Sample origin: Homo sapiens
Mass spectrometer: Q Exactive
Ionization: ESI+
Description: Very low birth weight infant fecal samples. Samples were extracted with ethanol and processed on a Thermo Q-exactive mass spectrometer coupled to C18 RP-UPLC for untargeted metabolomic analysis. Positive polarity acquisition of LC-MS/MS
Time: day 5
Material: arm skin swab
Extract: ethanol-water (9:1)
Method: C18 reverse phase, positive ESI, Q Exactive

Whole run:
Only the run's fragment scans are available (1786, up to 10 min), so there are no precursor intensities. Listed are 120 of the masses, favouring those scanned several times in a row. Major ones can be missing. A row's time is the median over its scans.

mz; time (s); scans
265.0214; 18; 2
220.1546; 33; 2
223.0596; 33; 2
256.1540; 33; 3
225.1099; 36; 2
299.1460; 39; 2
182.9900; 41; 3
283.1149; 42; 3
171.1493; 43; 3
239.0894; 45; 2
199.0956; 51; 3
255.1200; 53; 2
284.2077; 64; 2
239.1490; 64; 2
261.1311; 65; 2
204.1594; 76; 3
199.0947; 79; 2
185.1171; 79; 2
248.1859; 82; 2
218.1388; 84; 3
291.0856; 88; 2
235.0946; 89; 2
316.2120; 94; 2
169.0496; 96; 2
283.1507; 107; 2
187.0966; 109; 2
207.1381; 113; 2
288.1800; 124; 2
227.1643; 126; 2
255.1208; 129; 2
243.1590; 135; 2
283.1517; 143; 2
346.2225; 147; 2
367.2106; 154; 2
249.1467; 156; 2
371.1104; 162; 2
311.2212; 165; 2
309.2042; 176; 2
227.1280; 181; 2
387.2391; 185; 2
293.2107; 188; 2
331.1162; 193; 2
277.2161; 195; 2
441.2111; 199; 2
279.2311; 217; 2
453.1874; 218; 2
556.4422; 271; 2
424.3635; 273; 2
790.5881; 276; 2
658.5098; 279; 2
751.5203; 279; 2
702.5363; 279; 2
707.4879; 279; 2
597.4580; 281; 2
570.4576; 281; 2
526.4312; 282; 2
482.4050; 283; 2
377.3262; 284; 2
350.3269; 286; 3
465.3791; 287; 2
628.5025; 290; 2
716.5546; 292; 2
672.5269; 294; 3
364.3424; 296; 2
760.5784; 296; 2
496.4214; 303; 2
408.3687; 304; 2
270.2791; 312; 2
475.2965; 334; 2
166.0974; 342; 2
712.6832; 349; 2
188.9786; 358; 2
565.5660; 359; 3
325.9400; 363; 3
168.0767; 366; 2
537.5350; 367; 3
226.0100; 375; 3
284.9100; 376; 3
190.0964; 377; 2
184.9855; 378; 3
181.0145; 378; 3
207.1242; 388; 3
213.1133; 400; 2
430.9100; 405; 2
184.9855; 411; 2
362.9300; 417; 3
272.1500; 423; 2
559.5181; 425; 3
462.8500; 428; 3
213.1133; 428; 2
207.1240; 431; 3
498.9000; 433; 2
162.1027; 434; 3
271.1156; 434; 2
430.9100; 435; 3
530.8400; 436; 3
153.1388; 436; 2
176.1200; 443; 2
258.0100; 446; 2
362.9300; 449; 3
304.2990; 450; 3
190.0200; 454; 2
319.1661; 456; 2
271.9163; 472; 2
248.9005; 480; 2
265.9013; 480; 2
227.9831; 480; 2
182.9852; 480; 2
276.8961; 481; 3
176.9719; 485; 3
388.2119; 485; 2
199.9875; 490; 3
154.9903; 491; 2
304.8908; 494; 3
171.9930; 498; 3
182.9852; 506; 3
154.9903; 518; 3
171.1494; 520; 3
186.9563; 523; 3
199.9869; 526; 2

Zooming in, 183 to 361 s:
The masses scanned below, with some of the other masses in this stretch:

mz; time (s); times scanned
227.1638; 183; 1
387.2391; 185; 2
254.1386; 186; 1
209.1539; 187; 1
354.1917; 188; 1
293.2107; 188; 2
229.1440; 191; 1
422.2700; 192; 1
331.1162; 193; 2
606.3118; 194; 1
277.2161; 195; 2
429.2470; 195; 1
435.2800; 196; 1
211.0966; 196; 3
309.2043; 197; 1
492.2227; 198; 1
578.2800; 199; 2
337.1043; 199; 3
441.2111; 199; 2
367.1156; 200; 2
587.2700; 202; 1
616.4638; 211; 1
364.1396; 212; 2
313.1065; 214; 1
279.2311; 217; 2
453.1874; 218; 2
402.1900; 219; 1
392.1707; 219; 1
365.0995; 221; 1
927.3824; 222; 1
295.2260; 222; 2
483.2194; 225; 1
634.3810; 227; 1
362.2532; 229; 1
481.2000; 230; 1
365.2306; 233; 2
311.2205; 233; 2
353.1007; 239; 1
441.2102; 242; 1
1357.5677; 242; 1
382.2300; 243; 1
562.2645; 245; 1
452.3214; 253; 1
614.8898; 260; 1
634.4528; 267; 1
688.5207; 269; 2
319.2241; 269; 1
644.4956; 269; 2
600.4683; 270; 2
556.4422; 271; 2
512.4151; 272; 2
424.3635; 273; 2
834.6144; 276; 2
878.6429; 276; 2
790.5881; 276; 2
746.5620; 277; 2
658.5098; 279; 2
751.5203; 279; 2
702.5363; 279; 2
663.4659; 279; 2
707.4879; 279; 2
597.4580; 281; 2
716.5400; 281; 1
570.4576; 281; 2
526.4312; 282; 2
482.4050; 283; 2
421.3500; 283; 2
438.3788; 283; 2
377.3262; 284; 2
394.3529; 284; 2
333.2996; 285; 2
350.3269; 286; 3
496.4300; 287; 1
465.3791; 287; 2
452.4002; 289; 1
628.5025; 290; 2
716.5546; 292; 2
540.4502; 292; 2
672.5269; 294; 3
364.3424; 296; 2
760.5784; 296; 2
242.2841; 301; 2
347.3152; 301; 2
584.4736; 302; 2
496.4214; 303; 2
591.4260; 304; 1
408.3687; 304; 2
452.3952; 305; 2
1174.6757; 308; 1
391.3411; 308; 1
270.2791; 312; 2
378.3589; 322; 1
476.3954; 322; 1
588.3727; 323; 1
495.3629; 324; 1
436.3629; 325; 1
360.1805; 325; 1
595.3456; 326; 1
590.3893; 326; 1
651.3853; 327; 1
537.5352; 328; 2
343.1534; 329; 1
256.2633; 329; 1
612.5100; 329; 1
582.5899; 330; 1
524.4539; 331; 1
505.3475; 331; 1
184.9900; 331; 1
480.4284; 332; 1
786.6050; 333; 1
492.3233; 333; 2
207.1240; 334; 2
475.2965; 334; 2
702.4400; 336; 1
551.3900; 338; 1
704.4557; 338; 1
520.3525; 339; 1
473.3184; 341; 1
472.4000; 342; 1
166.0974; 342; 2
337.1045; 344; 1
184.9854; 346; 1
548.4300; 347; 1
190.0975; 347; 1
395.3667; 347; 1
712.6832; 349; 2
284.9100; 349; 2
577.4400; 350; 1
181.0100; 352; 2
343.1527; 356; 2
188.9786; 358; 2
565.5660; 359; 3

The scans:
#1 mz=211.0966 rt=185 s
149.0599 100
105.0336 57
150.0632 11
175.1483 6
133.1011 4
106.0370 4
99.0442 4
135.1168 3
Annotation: Tentatively 2-(2-Hydroxyethoxy)ethyl benzoate, O=C(OCCOCCO)c1ccccc1 or a related isomer (C11H14O4, [M+H]+). Class: Benzene and substituted derivatives.
Fragment ions: 105.0336 C7H5O+ (loss of C4H10O3); 133.1011 C10H13+ (loss of CH2O4); 149.0599 C9H9O2+ (loss of C2H6O2)
Ranked candidates for C11H14O4 [M+H]+: 0.44 2-(2-Hydroxyethoxy)ethyl benzoate, O=C(OCCOCCO)c1ccccc1; 0.56 something else

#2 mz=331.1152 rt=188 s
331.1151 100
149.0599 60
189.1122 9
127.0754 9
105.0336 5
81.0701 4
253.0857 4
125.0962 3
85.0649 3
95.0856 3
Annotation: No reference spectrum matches. Ranked ion formulas (unconfirmed): C18H19O6+ 0.18; C16H18F3O4+ 0.15. Fragments with one fitting formula: 81.0701 C6H9+.

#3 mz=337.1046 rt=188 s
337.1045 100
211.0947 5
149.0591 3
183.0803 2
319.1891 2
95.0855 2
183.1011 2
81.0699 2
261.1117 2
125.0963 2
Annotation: Ion formula probably C18H18NaO5+.
Fragment ions: 81.0699 C6H9+; 95.0855 C7H11+; 125.0963 C8H13O+; 149.0591 C9H9O2+ (loss of C9H9NaO3); 183.0803 C13H11O+ (loss of C5H7NaO4); 183.1011 C10H15O3+ (loss of C8H3NaO2); 337.1045 C18H18NaO5+ precursor

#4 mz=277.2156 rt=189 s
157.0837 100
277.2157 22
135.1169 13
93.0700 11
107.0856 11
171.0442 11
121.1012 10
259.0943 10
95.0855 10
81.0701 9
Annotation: Composition C18H29O2+; not identified further. Some main peaks are unassigned, so the spectrum may be mixed.

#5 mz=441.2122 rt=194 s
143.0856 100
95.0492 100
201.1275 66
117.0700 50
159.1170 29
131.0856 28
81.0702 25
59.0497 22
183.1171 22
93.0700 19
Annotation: Likely formula C22H32O9 ([M+H]+, ion C22H33O9+).
Fragment ions: 59.0497 C3H7O+; 81.0702 C6H9+; 93.0700 C7H9+; 95.0492 C6H7O+; 117.0700 C9H9+; 131.0856 C10H11+; 143.0856 C11H11+; 159.1170 C12H15+; 183.1171 C14H15+; 201.1275 C14H17O+

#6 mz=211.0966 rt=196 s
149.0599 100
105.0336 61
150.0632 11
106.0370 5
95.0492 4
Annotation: Tentatively 2-(2-Hydroxyethoxy)ethyl benzoate, O=C(OCCOCCO)c1ccccc1 or a related isomer (C11H14O4, [M+H]+). Class: Benzene and substituted derivatives.
Fragment ions: 95.0492 C6H7O+ (loss of C5H8O3); 105.0336 C7H5O+ (loss of C4H10O3); 149.0599 C9H9O2+ (loss of C2H6O2)
Ranked candidates for C11H14O4 [M+H]+: 0.44 2-(2-Hydroxyethoxy)ethyl benzoate, O=C(OCCOCCO)c1ccccc1; 0.56 something else

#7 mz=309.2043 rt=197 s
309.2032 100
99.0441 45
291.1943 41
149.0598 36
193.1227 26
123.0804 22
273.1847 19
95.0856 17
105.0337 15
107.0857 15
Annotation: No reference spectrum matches. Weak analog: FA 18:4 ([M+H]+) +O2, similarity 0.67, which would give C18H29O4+. Ranked ion formulas (unconfirmed): C18H29O4+ 0.85. Assuming C18H29O4+: fragment formulas: 291.1943 C18H27O3+, 273.1847 C18H25O2+, 193.1227 C12H17O2+, 149.0598 C9H9O2+, 123.0804 C8H11O+, 107.0857 C8H11+, 105.0337 C7H5O+, 99.0441 C5H7O2+, 95.0856 C7H11+. Losses from the precursor: H2O to 291.1943, 2 H2O to 273.1847.

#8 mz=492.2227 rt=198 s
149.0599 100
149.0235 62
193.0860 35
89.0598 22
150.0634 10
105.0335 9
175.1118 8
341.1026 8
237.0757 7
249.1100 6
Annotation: Likely formula C25H30O9 ([M+NH4]+, ion C25H34NO9+).
Fragment ions: 89.0598 C4H9O2+; 105.0335 C7H5O+; 149.0235 C8H5O3+; 149.0599 C9H9O2+; 175.1118 C12H15O+; 193.0860 C11H13O3+; 237.0757 C12H13O5+

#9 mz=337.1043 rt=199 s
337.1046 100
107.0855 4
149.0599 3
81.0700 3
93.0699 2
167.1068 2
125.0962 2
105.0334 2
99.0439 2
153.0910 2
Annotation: Ion formula probably C18H18NaO5+.
Fragment ions: 81.0700 C6H9+; 93.0699 C7H9+; 99.0439 C5H7O2+; 105.0334 C7H5O+; 107.0855 C8H11+; 125.0962 C8H13O+; 149.0599 C9H9O2+ (loss of C9H9NaO3); 153.0910 C9H13O2+ (loss of C9H5NaO3); 167.1068 C10H15O2+ (loss of C8H3NaO3); 337.1046 C18H18NaO5+ precursor

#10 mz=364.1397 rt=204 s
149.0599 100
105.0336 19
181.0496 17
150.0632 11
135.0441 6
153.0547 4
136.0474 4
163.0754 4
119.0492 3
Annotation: Likely formula C18H18O7 ([M+NH4]+, ion C18H22NO7+).
Fragment ions: 105.0336 C7H5O+; 135.0441 C8H7O2+; 149.0599 C9H9O2+; 153.0547 C8H9O3+; 163.0754 C10H11O2+; 181.0496 C9H9O4+ (loss of C9H13NO3)

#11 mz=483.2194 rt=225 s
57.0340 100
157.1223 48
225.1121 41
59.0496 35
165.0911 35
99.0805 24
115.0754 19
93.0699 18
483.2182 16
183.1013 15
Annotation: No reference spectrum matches. Ranked ion formulas (unconfirmed): C19H35N2O12+ 0.20; C24H35O10+ 0.08. Fragments with one fitting formula: 93.0699 C7H9+, 59.0496 C3H7O+, 57.0340 C3H5O+.

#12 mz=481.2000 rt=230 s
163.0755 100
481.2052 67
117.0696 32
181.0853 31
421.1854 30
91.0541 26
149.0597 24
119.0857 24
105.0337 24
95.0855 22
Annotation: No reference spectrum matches. Ranked ion formulas (unconfirmed): C31H29O5+ 0.40. Fragments with one fitting formula: 119.0857 C9H11+, 117.0696 C9H9+, 95.0855 C7H11+, 91.0541 C7H7+.

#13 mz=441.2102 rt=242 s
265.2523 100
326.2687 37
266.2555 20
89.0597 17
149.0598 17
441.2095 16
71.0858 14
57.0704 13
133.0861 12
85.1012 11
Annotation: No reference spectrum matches. No formula scored well. Fragments with one fitting formula: 89.0597 C4H9O2+, 85.1012 C6H13+, 71.0858 C5H11+, 57.0704 C4H9+.

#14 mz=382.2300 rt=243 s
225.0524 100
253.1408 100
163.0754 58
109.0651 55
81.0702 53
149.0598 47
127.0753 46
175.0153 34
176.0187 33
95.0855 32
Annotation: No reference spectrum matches. No formula scored well. Fragments with one fitting formula: 95.0855 C7H11+, 81.0702 C6H9+.

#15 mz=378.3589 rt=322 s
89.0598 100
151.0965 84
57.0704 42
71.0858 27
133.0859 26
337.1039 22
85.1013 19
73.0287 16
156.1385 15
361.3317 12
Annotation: Tentatively 2-[2-(2-pentadecoxyethoxy)ethoxy]ethanol, CCCCCCCCCCCCCCCOCCOCCOCCO or a related isomer (C21H44O4, [M+NH4]+). Class: Organooxygen compounds.
Fragment ions: 57.0704 C4H9+; 71.0858 C5H11+; 73.0287 C3H5O2+; 85.1013 C6H13+; 151.0965 C6H15O4+; 156.1385 C9H18NO+; 361.3317 C21H45O4+ (loss of NH3)

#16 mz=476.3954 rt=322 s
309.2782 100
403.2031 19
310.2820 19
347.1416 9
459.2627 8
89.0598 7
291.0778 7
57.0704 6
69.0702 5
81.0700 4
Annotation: Composition C26H54NO6+; not identified further. Some main peaks are unassigned, so the spectrum may be mixed.

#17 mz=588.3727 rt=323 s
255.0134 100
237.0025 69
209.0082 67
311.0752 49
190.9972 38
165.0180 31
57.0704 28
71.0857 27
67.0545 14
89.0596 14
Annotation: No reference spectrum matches. No formula scored well. Fragments with one fitting formula: 89.0596 C4H9O2+, 71.0857 C5H11+, 67.0545 C5H7+, 57.0704 C4H9+.

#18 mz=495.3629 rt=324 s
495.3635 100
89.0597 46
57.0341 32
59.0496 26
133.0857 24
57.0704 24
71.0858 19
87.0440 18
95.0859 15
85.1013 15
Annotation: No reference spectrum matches. Ranked ion formulas (unconfirmed): C24H51N2O8+ 0.15. Fragments with one fitting formula: 95.0859 C7H11+, 89.0597 C4H9O2+, 87.0440 C4H7O2+, 85.1013 C6H13+, 71.0858 C5H11+, 59.0496 C3H7O+, 57.0704 C4H9+, 57.0341 C3H5O+.

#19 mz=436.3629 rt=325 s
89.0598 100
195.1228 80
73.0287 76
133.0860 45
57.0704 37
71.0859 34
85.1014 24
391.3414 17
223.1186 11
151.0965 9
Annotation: Likely formula C23H46O6 ([M+NH4]+, ion C23H50NO6+). Class: Carboxylic acids and derivatives.
Fragment ions: 57.0704 C4H9+; 71.0859 C5H11+; 73.0287 C3H5O2+; 85.1014 C6H13+; 151.0965 C6H15O4+; 195.1228 C8H19O5+; 223.1186 C9H19O6+; 391.3414 C22H47O5+ (loss of CH3NO)
Ranked candidates for C23H46O6 [M+NH4]+: 0.21 CCCCCCCCCCCCCCOCCOCCOCCOCCOC=O (in silico); 0.79 something else

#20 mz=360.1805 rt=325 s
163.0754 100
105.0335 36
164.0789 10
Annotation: [M+NH4]+ of C20H22O5; best candidate, uncertain: Di(propylene glycol) dibenzoate, CC(COCC(C)OC(=O)c1ccccc1)OC(=O)c1ccccc1. Class: Benzene and substituted derivatives.
Fragment ions: 105.0335 C7H5O+; 163.0754 C10H11O2+ (loss of C10H15NO3)
Ranked candidates for C20H22O5 [M+NH4]+: 0.63 Di(propylene glycol) dibenzoate, CC(COCC(C)OC(=O)c1ccccc1)OC(=O)c1ccccc1; 0.14 2-(2-benzoyloxypropoxy)propyl benzoate, CC(COC(=O)c1ccccc1)OCC(C)OC(=O)c1ccccc1; 0.06 2-(1-benzoyloxypropan-2-yloxy)propyl benzoate, CC(COC(=O)c1ccccc1)OC(C)COC(=O)c1ccccc1; 0.04 3-(3-benzoyloxypropoxy)propyl benzoate, O=C(OCCCOCCCOC(=O)c1ccccc1)c1ccccc1; 0.13 something else

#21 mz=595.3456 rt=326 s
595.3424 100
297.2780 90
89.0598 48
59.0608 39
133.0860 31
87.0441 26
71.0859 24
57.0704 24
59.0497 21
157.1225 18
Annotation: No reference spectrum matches. No formula scored well. Fragments with one fitting formula: 89.0598 C4H9O2+, 87.0441 C4H7O2+, 71.0859 C5H11+, 59.0608 C2H7N2+, 59.0497 C3H7O+, 57.0704 C4H9+.

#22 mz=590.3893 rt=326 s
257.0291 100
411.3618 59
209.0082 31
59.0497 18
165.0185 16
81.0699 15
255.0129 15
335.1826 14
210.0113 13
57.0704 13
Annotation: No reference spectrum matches. No formula scored well. Fragments with one fitting formula: 81.0699 C6H9+, 59.0497 C3H7O+, 57.0704 C4H9+.

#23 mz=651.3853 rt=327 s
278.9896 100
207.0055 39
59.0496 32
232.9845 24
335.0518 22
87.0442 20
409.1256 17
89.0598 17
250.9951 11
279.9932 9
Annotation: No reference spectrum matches. Ranked ion formulas (unconfirmed): C32H60O11P+ 0.08. Fragments with one fitting formula: 89.0598 C4H9O2+, 87.0442 C4H7O2+, 59.0496 C3H7O+.

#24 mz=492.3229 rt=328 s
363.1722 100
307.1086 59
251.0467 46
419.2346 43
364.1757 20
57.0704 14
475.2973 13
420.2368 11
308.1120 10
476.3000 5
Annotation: [M+NH4]+ of C28H43O4P; best candidate, uncertain: bis(2,4-ditert-butylphenyl) hydrogen phosphate, CC(C)(C)c1ccc(OP(=O)(O)Oc2ccc(C(C)(C)C)cc2C(C)(C)C)c(C(C)(C)C)c1. Class: Organic phosphoric acids and derivatives.
Fragment ions: 57.0704 C4H9+; 251.0467 C12H12O4P+; 307.1086 C16H20O4P+ (loss of C12H27N); 363.1722 C20H28O4P+ (loss of C8H19N); 419.2346 C24H36O4P+ (loss of C4H11N); 475.2973 C28H44O4P+ (loss of NH3)
Ranked candidates for C28H43O4P [M+NH4]+: 0.64 bis(2,4-ditert-butylphenyl) hydrogen phosphate, CC(C)(C)c1ccc(OP(=O)(O)Oc2ccc(C(C)(C)C)cc2C(C)(C)C)c(C(C)(C)C)c1; 0.04 bis(2,6-ditert-butylphenyl) hydrogen phosphate, CC(C)(C)c1cccc(C(C)(C)C)c1OP(=O)(O)Oc1c(C(C)(C)C)cccc1C(C)(C)C; 0.03 bis(3,5-ditert-butylphenyl) hydrogen phosphate, CC(C)(C)c1cc(OP(=O)(O)Oc2cc(C(C)(C)C)cc(C(C)(C)C)c2)cc(C(C)(C)C)c1; 0.29 something else

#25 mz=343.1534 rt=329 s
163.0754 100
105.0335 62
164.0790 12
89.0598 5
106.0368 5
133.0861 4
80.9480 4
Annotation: [M+H]+ of C20H22O5; best candidate, uncertain: Di(propylene glycol) dibenzoate, CC(COCC(C)OC(=O)c1ccccc1)OC(=O)c1ccccc1.
Fragment ions: 105.0335 C7H5O+; 163.0754 C10H11O2+ (loss of C10H12O3)
Ranked candidates for C20H22O5 [M+H]+: 0.61 Di(propylene glycol) dibenzoate, CC(COCC(C)OC(=O)c1ccccc1)OC(=O)c1ccccc1; 0.11 2-(2-benzoyloxypropoxy)propyl benzoate, CC(COC(=O)c1ccccc1)OCC(C)OC(=O)c1ccccc1; 0.10 3-(3-benzoyloxypropoxy)propyl benzoate, O=C(OCCCOCCCOC(=O)c1ccccc1)c1ccccc1; 0.09 2-(1-benzoyloxypropan-2-yloxy)propyl benzoate, CC(COC(=O)c1ccccc1)OC(C)COC(=O)c1ccccc1; 0.09 something else

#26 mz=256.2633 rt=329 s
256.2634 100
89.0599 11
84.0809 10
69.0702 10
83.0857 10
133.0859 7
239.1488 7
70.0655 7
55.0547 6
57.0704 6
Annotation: Likely formula C16H33NO ([M+H]+, ion C16H34NO+).
Fragment ions: 55.0547 C4H7+; 57.0704 C4H9+ (loss of C12H25NO); 69.0702 C5H9+ (loss of C11H25NO); 70.0655 C4H8N+ (loss of C12H26O); 83.0857 C6H11+ (loss of C10H23NO); 84.0809 C5H10N+ (loss of C11H24O); 256.2634 C16H34NO+ precursor

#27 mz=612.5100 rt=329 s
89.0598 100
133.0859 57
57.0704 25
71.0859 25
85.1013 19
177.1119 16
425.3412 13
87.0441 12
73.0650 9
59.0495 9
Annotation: Likely formula C32H66O9 ([M+NH4]+, ion C32H70NO9+).
Fragment ions: 57.0704 C4H9+; 59.0495 C3H7O+; 71.0859 C5H11+; 73.0650 C4H9O+; 85.1013 C6H13+; 87.0441 C4H7O2+
Ranked candidates for C32H66O9 [M+NH4]+: 0.47 CCCCCCCCCCCCCCCCOCCOCCOCCOCCOCCOCCOCCOCCO; 0.53 something else

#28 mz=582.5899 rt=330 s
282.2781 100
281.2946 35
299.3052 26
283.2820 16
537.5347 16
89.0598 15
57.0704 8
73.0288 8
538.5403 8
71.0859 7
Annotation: Likely formula C36H72N2O2 ([M+NH4]+, ion C36H76N3O2+).
Fragment ions: 57.0704 C4H9+; 71.0859 C5H11+; 73.0288 C3H5O2+; 281.2946 C18H37N2+; 282.2781 C18H36NO+; 299.3052 C18H39N2O+; 537.5347 C34H69N2O2+ (loss of C2H7N)
Ranked candidates for C36H72N2O2 [M+NH4]+: 0.61 N-[2-(hexadecanoylamino)ethyl]octadecanamide, CCCCCCCCCCCCCCCCCC(=O)NCCNC(=O)CCCCCCCCCCCCCCC; 0.39 something else

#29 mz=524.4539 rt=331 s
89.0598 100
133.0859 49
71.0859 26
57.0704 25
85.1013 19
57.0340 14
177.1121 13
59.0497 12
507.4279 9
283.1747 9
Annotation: Tentatively CCCCCCCCCCCCCCCCOCCOCCOCCOCCOCCOCCO or a related isomer (C28H58O7, [M+NH4]+).
Fragment ions: 57.0340 C3H5O+; 57.0704 C4H9+; 59.0497 C3H7O+; 71.0859 C5H11+; 85.1013 C6H13+; 283.1747 C12H27O7+; 507.4279 C28H59O7+ (loss of NH3)

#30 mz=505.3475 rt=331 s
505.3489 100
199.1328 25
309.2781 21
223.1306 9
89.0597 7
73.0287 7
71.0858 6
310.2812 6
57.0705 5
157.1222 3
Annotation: Ion formula probably C28H50NaO6+. This ion alone may not settle the call.
Fragment ions: 57.0705 C4H9+; 71.0858 C5H11+; 73.0287 C3H5O2+; 157.1222 C9H17O2+; 199.1328 C11H19O3+; 223.1306 C11H20NaO3+; 505.3489 C28H50NaO6+ precursor

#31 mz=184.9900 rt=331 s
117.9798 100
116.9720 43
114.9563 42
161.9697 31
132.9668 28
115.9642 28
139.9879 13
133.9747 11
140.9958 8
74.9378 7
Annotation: Likely inorganic or metal-containing ion.

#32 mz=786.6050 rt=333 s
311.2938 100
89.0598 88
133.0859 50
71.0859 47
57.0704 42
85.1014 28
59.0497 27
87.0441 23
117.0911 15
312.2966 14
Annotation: Ion formula probably C44H85NO8P+. A better scan would help confirm this.
Fragment ions: 57.0704 C4H9+; 59.0497 C3H7O+; 71.0859 C5H11+; 85.1014 C6H13+; 87.0441 C4H7O2+; 117.0911 C6H13O2+; 311.2938 C20H39O2+

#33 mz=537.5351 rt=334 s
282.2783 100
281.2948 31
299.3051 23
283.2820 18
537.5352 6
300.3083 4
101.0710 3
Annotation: Tentatively N-[2-(hexadecanoylamino)ethyl]hexadecanamide, CCCCCCCCCCCCCCCC(=O)NCCNC(=O)CCCCCCCCCCCCCCC or a related isomer (C34H68N2O2, [M+H]+).
Fragment ions: 281.2948 C18H37N2+; 282.2783 C18H36NO+; 299.3051 C18H39N2O+; 537.5352 C34H69N2O2+ precursor

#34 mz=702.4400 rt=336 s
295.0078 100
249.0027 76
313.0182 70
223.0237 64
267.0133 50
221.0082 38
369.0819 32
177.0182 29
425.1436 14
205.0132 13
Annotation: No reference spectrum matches. No formula scored well.

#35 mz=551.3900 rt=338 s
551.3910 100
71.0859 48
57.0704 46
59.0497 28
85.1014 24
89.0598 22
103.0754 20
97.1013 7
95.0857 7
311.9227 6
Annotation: Ion formula probably C30H56NaO7+.
Fragment ions: 57.0704 C4H9+; 59.0497 C3H7O+; 71.0859 C5H11+; 85.1014 C6H13+; 95.0857 C7H11+; 97.1013 C7H13+; 103.0754 C5H11O2+; 551.3910 C30H56NaO7+ precursor

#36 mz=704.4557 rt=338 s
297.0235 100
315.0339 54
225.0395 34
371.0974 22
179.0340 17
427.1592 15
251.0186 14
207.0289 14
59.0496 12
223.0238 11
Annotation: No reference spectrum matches. No formula scored well. Fragments with one fitting formula: 59.0496 C3H7O+.

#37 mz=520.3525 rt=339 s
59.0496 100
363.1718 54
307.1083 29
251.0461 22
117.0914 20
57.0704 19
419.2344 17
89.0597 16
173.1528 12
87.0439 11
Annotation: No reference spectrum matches. No formula scored well. Fragments with one fitting formula: 89.0597 C4H9O2+, 87.0439 C4H7O2+, 59.0496 C3H7O+, 57.0704 C4H9+.

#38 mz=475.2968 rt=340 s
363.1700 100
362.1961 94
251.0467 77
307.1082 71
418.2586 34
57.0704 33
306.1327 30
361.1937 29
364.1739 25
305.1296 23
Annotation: Comes out with scan 24, and the two masses fit one molecule, C28H43O4P, as [M+NH4]+ there and [M+H]+ here. The ion is then C28H44O4P+.
Fragment ions: 57.0704 C4H9+; 251.0467 C12H12O4P+; 305.1296 C17H22O3P+ (loss of C11H22O); 307.1082 C16H20O4P+ (loss of C12H24); 361.1937 C21H30O3P+ (loss of C7H14O); 363.1700 C20H28O4P+ (loss of C8H16)

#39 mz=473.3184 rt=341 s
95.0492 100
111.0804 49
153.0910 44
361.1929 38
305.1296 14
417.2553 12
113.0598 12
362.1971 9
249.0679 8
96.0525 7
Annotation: Composition C29H46O3P+; not identified further. A better scan would help confirm this.

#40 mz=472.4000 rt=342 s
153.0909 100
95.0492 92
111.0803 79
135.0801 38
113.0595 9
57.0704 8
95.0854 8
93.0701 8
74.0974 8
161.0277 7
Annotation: Likely formula C27H50O5 ([M+NH4]+, ion C27H54NO5+). A better scan would help confirm this.
Fragment ions: 57.0704 C4H9+; 93.0701 C7H9+; 95.0492 C6H7O+; 95.0854 C7H11+; 111.0803 C7H11O+; 113.0595 C6H9O2+; 135.0801 C9H11O+; 153.0909 C9H13O2+

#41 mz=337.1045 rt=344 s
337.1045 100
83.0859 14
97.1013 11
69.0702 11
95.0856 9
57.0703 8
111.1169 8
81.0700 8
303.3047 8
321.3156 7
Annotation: Ion formula probably C18H18NaO5+.
Fragment ions: 57.0703 C4H9+; 69.0702 C5H9+; 81.0700 C6H9+; 83.0859 C6H11+; 95.0856 C7H11+; 97.1013 C7H13+; 337.1045 C18H18NaO5+ precursor

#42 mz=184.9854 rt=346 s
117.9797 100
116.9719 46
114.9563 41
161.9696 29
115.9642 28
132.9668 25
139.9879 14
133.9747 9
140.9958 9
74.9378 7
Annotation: Likely inorganic or metal-containing ion.

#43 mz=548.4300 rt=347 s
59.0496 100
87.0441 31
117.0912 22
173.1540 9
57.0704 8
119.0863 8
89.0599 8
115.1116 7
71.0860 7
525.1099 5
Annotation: Ion formula probably C33H58NO5+.
Fragment ions: 57.0704 C4H9+; 59.0496 C3H7O+; 71.0860 C5H11+; 87.0441 C4H7O2+; 115.1116 C7H15O+; 117.0912 C6H13O2+; 119.0863 C9H11+; 173.1540 C10H21O2+

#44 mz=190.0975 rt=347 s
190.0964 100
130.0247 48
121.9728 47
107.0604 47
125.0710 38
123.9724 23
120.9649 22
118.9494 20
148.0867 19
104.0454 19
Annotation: Likely formula C10H11N3O ([M+H]+, ion C10H12N3O+).

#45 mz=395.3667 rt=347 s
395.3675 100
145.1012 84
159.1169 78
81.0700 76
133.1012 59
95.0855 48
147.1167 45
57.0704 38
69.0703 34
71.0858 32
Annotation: Likely formula C29H50O2 ([M+H-2H2O]+, ion C29H47+). Class: Steroids and steroid derivatives.
Fragment ions: 57.0704 C4H9+; 69.0703 C5H9+; 71.0858 C5H11+; 81.0700 C6H9+; 95.0855 C7H11+; 133.1012 C10H13+; 145.1012 C11H13+; 147.1167 C11H15+; 159.1169 C12H15+; 395.3675 C29H47+ precursor

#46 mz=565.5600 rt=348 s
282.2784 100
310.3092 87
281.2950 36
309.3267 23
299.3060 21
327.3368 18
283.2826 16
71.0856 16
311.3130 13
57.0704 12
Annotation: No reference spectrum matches. No formula scored well. Fragments with one fitting formula: 71.0856 C5H11+, 57.0704 C4H9+.

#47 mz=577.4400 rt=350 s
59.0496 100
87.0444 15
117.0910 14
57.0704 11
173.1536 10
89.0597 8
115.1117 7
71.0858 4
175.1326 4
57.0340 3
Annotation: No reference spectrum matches. No formula scored well. Fragments with one fitting formula: 89.0597 C4H9O2+, 87.0444 C4H7O2+, 59.0496 C3H7O+, 57.0704 C4H9+.

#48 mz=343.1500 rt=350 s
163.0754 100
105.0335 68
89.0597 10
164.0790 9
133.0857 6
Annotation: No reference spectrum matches. Ranked ion formulas (unconfirmed): C15H23N2O7+ 0.38. Fragments with one fitting formula: 89.0597 C4H9O2+.

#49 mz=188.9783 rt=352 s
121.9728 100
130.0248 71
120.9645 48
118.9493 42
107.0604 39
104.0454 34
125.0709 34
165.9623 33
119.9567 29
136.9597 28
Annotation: Likely inorganic or metal-containing ion. A better scan would help confirm this.

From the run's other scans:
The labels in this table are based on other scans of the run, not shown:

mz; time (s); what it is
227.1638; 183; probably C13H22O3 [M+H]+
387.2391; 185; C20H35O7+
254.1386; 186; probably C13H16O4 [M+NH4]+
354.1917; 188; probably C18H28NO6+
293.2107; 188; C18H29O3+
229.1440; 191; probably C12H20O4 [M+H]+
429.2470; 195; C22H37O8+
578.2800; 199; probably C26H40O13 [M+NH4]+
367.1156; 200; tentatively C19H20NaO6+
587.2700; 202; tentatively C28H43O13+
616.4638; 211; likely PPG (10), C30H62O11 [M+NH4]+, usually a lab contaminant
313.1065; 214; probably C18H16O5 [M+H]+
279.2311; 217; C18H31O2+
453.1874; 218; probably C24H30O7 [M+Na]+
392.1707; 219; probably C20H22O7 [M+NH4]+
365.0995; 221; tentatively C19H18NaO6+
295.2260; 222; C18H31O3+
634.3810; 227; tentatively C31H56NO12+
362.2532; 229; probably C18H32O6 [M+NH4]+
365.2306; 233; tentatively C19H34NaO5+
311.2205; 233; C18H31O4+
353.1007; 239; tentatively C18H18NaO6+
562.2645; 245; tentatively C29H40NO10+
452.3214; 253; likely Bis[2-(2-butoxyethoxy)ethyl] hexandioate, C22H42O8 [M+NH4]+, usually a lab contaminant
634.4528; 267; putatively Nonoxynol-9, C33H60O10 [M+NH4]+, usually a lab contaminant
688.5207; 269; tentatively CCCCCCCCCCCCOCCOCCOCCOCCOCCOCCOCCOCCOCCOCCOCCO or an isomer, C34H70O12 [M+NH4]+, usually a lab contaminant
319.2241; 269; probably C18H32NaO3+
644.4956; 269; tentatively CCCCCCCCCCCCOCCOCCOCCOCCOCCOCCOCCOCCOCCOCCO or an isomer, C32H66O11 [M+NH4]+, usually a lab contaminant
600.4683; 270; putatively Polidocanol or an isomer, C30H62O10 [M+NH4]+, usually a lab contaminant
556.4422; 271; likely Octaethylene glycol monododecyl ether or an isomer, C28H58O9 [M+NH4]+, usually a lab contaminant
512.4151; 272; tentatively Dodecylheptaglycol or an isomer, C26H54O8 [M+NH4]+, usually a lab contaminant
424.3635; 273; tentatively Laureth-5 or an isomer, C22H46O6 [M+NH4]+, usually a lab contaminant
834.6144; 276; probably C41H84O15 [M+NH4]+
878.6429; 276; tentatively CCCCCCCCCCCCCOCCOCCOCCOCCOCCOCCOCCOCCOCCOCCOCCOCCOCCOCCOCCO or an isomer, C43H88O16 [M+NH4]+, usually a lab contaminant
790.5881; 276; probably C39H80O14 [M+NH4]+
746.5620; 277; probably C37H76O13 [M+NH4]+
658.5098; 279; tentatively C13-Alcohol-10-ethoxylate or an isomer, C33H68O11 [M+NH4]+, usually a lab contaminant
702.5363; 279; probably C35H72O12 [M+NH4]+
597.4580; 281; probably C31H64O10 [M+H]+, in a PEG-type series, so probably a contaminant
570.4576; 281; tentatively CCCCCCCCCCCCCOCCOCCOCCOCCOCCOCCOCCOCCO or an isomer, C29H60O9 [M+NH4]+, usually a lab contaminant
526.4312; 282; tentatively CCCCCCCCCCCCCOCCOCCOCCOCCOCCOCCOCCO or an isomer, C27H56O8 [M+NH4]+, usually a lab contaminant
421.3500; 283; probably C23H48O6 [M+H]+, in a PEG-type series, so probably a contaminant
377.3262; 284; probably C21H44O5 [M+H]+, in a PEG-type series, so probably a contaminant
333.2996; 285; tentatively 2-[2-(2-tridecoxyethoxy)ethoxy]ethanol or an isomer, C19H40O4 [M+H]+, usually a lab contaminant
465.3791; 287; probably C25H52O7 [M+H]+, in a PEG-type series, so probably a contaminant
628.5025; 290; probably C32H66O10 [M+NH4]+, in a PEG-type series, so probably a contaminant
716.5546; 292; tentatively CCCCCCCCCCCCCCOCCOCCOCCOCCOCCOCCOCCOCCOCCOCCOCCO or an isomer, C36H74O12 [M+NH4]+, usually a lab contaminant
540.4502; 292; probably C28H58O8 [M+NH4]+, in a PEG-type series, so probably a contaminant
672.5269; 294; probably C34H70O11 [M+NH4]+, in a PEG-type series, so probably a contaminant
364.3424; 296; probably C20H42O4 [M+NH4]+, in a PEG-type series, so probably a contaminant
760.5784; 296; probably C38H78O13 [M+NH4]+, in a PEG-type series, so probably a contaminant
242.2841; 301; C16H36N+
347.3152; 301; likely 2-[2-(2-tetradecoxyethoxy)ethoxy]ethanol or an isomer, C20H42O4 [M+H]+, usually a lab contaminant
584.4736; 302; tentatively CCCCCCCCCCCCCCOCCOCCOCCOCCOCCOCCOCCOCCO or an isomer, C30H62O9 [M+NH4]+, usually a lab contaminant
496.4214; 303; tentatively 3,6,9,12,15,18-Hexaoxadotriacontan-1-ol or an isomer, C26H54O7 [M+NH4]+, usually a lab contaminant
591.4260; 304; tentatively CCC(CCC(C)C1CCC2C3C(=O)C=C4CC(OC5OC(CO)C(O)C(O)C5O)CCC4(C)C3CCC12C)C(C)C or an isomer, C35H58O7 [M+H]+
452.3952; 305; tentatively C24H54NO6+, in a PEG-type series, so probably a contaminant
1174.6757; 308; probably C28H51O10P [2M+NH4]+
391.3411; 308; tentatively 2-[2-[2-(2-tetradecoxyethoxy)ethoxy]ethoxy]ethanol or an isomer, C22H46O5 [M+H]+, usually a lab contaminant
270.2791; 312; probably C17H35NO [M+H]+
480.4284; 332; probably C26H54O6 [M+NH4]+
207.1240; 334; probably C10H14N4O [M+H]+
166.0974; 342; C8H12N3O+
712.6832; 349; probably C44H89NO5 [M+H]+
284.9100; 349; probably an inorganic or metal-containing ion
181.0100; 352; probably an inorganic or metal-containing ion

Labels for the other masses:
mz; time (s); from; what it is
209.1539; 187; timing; probably [M+H-H2O]+ of the molecule that gives 227.1638 (C13H22O3)
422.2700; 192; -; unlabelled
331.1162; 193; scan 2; unlabelled
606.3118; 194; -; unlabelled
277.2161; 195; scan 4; probably C18H29O2+ (the spectrum may be mixed)
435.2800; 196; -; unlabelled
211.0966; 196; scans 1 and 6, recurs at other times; tentatively 2-(2-Hydroxyethoxy)ethyl benzoate or an isomer, C11H14O4 [M+H]+, usually a lab contaminant (perhaps background, or a peak's tail)
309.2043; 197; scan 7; unlabelled
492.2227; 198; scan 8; probably C25H30O9 [M+NH4]+
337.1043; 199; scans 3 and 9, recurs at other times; tentatively C18H18NaO5+ (perhaps background, or a peak's tail)
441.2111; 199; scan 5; probably C22H32O9 [M+H]+
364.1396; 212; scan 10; probably C18H18O7 [M+NH4]+
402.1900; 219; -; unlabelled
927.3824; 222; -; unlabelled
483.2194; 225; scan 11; unlabelled
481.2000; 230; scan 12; unlabelled
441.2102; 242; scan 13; unlabelled
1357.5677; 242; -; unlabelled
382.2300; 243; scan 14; unlabelled
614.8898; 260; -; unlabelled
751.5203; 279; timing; probably [M+Na]+ of the molecule that gives 746.5620 (C37H76O13)
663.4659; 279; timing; probably [M+Na]+ of the molecule that gives 658.5098 (tentatively C13-Alcohol-10-ethoxylate or an isomer), usually a lab contaminant
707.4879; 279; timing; probably [M+Na]+ of the molecule that gives 702.5363 (C35H72O12)
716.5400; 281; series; likely a PEG-type polymer or detergent, one of a series with steps of C2H4O
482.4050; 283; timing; probably [M+NH4]+ of the molecule that gives 465.3791 (C25H52O7), in a PEG-type series, so probably a contaminant
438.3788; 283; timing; probably [M+NH4]+ of the molecule that gives 421.3500 (C23H48O6), in a PEG-type series, so probably a contaminant
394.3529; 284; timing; probably [M+NH4]+ of the molecule that gives 377.3262 (C21H44O5), in a PEG-type series, so probably a contaminant
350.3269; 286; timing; probably [M+NH4]+ of the molecule that gives 333.2996 (tentatively 2-[2-(2-tridecoxyethoxy)ethoxy]ethanol or an isomer), usually a lab contaminant
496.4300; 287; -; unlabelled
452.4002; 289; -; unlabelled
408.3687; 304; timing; probably [M+NH4]+ of the molecule that gives 391.3411 (C22H46O5), usually a lab contaminant
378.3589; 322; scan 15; tentatively 2-[2-(2-pentadecoxyethoxy)ethoxy]ethanol or an isomer, C21H44O4 [M+NH4]+, usually a lab contaminant
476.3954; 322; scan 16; probably C26H54NO6+ (the spectrum may be mixed)
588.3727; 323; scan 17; unlabelled
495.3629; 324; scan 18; unlabelled
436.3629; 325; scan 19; probably C23H46O6 [M+NH4]+
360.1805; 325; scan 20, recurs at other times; tentatively Di(propylene glycol) dibenzoate, C20H22O5 [M+NH4]+, usually a lab contaminant (perhaps background, or a peak's tail)
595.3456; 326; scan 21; unlabelled
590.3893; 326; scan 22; unlabelled
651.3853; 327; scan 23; unlabelled
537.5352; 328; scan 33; tentatively N-[2-(hexadecanoylamino)ethyl]hexadecanamide or an isomer, C34H68N2O2 [M+H]+, usually a lab contaminant
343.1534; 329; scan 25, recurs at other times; tentatively Di(propylene glycol) dibenzoate, C20H22O5 [M+H]+, usually a lab contaminant (perhaps background, or a peak's tail)
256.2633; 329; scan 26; probably C16H33NO [M+H]+
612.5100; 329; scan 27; probably C32H66O9 [M+NH4]+
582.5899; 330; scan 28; probably C36H72N2O2 [M+NH4]+
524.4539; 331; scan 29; tentatively CCCCCCCCCCCCCCCCOCCOCCOCCOCCOCCOCCO or an isomer, C28H58O7 [M+NH4]+, usually a lab contaminant
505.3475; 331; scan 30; tentatively C28H50NaO6+
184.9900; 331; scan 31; probably an inorganic or metal-containing ion
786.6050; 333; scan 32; tentatively C44H85NO8P+
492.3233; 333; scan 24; tentatively bis(2,4-ditert-butylphenyl) hydrogen phosphate, C28H43O4P [M+NH4]+, usually a lab contaminant
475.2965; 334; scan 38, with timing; probably [M+H]+ of the molecule that gives 492.3233 (C28H43O4P), usually a lab contaminant
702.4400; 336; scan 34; unlabelled
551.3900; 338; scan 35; tentatively C30H56NaO7+
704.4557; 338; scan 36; unlabelled
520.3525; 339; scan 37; unlabelled
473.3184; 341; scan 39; probably C29H46O3P+
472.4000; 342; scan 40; probably C27H50O5 [M+NH4]+
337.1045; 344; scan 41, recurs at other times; tentatively C18H18NaO5+ (perhaps background, or a peak's tail)
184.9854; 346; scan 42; probably an inorganic or metal-containing ion
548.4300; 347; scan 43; tentatively C33H58NO5+
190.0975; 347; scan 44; probably C10H11N3O [M+H]+
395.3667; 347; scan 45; probably C29H50O2 [M+H-2H2O]+
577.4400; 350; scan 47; unlabelled
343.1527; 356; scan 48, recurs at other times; unlabelled (perhaps background, or a peak's tail)
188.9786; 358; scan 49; probably an inorganic or metal-containing ion
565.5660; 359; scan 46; unlabelled

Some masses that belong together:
- At 183 s, 2 masses probably come from one molecule, C13H22O3: 227.1638 [M+H]+ and 209.1539 [M+H-H2O]+.
- At 277 s, 2 masses probably come from one molecule, C37H76O13: 746.5620 [M+NH4]+ and 751.5203 [M+Na]+.
- At 279 s, 2 masses probably come from one molecule, tentatively C13-Alcohol-10-ethoxylate or an isomer (C33H68O11), usually a lab contaminant: 658.5098 [M+NH4]+ and 663.4659 [M+Na]+.
- At 279 s, 2 masses probably come from one molecule, C35H72O12: 702.5363 [M+NH4]+ and 707.4879 [M+Na]+.
- At 283 s, 2 masses probably come from one molecule, C23H48O6, in a PEG-type series, so probably a contaminant: 421.3500 [M+H]+ and 438.3788 [M+NH4]+.
- At 284 s, 2 masses probably come from one molecule, C21H44O5, in a PEG-type series, so probably a contaminant: 377.3262 [M+H]+ and 394.3529 [M+NH4]+.
- At 285 s, 2 masses probably come from one molecule, tentatively 2-[2-(2-tridecoxyethoxy)ethoxy]ethanol or an isomer (C19H40O4), usually a lab contaminant: 333.2996 [M+H]+ and 350.3269 [M+NH4]+.
- At 287 s, 2 masses probably come from one molecule, C25H52O7, in a PEG-type series, so probably a contaminant: 465.3791 [M+H]+ and 482.4050 [M+NH4]+.
- At 308 s, 2 masses probably come from one molecule, tentatively 2-[2-[2-(2-tetradecoxyethoxy)ethoxy]ethoxy]ethanol or an isomer (C22H46O5), usually a lab contaminant: 391.3411 [M+H]+ and 408.3687 [M+NH4]+.
- At 333 s, 2 masses probably come from one molecule, tentatively bis(2,4-ditert-butylphenyl) hydrogen phosphate (C28H43O4P), usually a lab contaminant: 492.3233 [M+NH4]+ and 475.2965 [M+H]+.